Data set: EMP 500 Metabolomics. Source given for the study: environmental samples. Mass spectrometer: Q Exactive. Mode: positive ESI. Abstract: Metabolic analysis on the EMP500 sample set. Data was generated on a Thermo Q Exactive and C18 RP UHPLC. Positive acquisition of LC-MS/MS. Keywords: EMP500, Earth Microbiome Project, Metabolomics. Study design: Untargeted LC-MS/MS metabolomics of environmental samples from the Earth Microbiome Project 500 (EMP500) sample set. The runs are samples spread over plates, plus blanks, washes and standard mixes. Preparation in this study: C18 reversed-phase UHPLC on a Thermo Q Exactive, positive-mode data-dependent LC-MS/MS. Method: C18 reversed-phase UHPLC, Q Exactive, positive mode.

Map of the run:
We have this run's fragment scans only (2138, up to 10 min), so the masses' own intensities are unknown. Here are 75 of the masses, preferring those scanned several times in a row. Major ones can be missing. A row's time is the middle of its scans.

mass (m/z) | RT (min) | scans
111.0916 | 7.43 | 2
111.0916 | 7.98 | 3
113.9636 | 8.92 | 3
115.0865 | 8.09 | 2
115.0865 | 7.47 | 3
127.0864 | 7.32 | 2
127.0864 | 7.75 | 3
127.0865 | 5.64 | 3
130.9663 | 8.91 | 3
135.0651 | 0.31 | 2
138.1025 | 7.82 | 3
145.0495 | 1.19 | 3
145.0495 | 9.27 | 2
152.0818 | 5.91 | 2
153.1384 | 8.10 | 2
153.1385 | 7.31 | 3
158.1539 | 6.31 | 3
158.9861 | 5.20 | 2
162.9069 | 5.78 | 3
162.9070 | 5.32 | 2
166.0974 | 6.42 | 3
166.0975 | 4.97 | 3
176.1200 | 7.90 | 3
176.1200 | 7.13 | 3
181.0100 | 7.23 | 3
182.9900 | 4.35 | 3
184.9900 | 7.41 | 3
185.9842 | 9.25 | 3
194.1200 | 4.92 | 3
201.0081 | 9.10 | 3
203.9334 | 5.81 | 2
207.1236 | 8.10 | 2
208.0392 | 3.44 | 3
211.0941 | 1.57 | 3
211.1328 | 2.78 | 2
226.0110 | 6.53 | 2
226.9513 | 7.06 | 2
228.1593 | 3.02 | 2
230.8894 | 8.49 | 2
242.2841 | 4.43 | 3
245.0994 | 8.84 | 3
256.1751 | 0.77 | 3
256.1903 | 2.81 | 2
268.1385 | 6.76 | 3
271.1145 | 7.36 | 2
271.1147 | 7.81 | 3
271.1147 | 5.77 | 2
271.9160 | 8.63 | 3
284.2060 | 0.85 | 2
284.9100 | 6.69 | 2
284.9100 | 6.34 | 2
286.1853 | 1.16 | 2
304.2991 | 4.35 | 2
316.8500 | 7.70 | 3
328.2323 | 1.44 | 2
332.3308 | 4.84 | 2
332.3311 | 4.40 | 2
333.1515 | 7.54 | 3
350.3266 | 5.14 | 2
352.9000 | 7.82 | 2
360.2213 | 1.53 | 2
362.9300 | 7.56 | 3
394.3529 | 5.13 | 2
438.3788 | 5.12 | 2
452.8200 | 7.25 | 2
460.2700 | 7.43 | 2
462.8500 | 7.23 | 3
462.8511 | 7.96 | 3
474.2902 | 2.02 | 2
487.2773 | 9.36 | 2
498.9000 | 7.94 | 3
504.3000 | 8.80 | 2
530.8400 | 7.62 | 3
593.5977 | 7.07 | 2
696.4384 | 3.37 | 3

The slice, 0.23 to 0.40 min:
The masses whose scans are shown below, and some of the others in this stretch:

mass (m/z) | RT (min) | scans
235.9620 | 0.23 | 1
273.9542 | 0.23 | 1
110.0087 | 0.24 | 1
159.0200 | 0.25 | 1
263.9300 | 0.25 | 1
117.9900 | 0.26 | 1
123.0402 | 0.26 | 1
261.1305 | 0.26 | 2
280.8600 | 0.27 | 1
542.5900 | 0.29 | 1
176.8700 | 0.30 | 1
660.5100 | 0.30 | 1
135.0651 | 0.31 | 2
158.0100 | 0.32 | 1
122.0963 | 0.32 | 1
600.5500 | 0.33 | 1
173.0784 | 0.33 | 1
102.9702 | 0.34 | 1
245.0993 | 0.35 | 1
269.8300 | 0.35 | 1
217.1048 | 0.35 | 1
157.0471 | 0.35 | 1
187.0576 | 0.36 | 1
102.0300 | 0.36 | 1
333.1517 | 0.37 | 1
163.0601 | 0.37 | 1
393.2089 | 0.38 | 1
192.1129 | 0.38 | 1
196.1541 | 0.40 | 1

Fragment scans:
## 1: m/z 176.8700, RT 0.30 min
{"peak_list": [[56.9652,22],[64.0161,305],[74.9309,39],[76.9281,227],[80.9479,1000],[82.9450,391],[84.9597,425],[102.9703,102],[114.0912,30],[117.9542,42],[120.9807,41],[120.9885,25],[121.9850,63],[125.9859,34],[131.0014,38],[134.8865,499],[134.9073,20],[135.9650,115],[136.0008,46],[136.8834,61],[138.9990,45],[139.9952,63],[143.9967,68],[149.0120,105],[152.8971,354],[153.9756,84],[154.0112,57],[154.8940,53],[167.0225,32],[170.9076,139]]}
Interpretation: Reads as inorganic or metal-containing ion.

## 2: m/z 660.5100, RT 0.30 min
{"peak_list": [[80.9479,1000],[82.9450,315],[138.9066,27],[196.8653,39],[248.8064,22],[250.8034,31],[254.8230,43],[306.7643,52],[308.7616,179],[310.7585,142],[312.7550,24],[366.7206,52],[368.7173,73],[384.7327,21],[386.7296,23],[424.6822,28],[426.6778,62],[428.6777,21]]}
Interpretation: Reads as inorganic or metal-containing ion.

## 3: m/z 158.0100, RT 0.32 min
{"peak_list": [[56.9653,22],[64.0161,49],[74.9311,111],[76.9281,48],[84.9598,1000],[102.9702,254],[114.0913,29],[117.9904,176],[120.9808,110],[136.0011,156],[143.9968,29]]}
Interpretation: Reads as inorganic or metal-containing ion.

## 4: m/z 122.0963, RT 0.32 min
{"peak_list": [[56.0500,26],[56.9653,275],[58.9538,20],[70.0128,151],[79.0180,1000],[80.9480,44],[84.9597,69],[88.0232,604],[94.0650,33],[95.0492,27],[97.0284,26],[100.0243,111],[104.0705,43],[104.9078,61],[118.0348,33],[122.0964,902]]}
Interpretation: Composition C8H12N+; not identified further. A better scan would help confirm this. Some main peaks are unassigned, so the spectrum may be mixed.

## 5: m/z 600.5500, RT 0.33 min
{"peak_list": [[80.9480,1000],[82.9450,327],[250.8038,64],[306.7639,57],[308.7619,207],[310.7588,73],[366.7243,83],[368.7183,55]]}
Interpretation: Reads as inorganic or metal-containing ion.

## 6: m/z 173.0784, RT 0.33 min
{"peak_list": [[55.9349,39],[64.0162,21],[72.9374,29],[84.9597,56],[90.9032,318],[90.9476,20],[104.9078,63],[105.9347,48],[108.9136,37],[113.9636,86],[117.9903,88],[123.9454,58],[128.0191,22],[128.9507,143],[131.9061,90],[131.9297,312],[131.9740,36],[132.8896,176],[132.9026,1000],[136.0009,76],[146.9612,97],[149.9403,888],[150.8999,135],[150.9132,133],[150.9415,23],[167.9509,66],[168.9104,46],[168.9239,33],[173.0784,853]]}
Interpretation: Ion formula probably C6H14NaO4+. A better scan would help confirm this. Some main peaks are unassigned, so the spectrum may be mixed.

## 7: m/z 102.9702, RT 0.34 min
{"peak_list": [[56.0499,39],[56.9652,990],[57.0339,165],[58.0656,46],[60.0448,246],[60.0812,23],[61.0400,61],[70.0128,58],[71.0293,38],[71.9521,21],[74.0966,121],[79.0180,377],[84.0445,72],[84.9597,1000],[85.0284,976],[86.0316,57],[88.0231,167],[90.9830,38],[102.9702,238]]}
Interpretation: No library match. Formula: undetermined. Precursor loses H2O to 84.9597, CH2O2 to 56.9652.

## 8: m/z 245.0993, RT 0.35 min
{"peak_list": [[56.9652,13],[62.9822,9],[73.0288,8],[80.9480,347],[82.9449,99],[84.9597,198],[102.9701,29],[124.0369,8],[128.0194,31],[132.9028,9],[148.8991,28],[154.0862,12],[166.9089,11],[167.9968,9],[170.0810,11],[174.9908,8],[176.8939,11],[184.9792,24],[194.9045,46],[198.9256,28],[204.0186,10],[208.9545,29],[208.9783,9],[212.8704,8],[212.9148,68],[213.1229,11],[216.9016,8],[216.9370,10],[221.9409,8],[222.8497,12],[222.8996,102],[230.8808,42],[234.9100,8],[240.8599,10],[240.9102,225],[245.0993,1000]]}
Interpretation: Reads as inorganic or metal-containing ion. A better scan would help confirm this.

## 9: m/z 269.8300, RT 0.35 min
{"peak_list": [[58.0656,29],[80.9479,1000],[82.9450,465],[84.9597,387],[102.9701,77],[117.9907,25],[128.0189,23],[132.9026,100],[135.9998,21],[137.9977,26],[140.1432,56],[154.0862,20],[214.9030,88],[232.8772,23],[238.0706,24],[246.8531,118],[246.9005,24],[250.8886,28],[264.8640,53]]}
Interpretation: Reads as inorganic or metal-containing ion.

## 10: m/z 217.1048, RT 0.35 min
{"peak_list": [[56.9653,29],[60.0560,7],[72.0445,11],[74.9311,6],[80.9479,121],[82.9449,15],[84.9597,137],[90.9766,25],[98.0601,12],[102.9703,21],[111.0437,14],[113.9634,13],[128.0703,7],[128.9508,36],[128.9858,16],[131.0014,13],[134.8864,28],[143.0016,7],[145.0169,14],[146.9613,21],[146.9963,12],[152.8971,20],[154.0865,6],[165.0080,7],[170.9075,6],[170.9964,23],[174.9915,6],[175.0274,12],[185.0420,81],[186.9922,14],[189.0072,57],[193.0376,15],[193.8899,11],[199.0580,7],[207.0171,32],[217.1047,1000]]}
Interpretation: Ion formula probably C9H14N4NaO+. A better scan would help confirm this.

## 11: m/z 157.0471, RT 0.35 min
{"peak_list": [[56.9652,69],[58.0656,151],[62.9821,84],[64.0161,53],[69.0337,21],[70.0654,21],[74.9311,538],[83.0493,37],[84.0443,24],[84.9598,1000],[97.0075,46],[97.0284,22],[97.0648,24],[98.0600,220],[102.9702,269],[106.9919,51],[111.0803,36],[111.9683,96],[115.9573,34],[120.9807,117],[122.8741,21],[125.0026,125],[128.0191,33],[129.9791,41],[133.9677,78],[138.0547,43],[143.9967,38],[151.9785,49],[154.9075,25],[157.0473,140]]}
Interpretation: Ion formula probably C5H10NaO4+. Another ion of the same compound would help confirm this. Some main peaks are unassigned, so the spectrum may be mixed.

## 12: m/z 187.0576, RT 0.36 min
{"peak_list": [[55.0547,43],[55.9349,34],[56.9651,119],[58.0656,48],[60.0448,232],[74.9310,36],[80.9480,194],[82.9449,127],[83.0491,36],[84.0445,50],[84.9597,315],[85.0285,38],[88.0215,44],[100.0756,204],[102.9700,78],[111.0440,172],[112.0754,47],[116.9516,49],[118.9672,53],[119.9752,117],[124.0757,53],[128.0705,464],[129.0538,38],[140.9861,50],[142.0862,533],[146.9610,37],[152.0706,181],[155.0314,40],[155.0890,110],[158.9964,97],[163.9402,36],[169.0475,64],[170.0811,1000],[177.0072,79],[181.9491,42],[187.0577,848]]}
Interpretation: Composition C6H12NaO5+; not identified further. Another ion of the same compound would help confirm this. Some main peaks are unassigned, so the spectrum may be mixed.

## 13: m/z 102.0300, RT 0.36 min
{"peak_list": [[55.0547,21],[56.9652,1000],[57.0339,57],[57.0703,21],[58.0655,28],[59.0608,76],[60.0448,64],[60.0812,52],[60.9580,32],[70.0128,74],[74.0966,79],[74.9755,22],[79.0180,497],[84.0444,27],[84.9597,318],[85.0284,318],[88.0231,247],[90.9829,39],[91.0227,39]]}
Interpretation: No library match. Formula: undetermined. By mass alone: 85.0284 C4H5O2+, 57.0339 C3H5O+.

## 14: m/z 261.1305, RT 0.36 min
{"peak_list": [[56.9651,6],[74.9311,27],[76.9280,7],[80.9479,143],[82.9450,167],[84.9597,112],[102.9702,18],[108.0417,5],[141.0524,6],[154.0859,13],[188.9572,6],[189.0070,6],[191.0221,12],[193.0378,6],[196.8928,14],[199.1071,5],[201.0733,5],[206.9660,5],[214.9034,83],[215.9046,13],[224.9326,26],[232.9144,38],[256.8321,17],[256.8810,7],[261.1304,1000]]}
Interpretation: Composition C10H22NaO6+; not identified further. Another ion of the same compound would help confirm this.

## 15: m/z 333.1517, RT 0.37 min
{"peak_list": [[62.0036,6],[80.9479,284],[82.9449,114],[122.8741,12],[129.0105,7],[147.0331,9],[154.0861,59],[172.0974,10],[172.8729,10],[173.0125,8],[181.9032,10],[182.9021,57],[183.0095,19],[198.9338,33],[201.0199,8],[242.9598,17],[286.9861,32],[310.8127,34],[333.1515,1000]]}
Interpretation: Composition C13H26NaO8+; not identified further. Another ion of the same compound would help confirm this.

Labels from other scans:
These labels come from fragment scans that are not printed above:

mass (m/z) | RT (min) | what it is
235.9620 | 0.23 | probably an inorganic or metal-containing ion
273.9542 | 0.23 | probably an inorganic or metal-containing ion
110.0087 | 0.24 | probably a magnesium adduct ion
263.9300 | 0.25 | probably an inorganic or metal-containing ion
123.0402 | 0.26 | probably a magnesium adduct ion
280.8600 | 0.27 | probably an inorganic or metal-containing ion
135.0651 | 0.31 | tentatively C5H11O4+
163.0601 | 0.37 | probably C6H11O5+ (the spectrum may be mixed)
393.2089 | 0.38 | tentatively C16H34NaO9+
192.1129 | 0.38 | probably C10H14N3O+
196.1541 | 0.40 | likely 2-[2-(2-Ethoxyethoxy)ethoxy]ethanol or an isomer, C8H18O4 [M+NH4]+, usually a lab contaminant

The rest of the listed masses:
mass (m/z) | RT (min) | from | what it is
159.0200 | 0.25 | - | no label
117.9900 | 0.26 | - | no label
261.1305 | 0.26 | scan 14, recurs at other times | probably C10H22NaO6+ (perhaps background, or a peak's tail)
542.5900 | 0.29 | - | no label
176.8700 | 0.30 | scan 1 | probably an inorganic or metal-containing ion
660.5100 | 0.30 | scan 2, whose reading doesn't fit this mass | no label
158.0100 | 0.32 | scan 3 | probably an inorganic or metal-containing ion
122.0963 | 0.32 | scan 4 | probably C8H12N+ (the spectrum may be mixed)
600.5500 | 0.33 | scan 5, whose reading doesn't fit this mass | no label
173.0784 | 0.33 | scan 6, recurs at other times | tentatively C6H14NaO4+ (the spectrum may be mixed) (perhaps background, or a peak's tail)
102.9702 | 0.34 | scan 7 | no label
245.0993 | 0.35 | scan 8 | probably an inorganic or metal-containing ion
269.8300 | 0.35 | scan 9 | probably an inorganic or metal-containing ion
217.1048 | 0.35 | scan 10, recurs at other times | tentatively C9H14N4NaO+ (perhaps background, or a peak's tail)
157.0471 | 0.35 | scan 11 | tentatively C5H10NaO4+ (the spectrum may be mixed)
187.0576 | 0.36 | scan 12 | probably C6H12NaO5+ (the spectrum may be mixed)
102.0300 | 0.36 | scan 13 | no label
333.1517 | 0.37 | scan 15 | probably C13H26NaO8+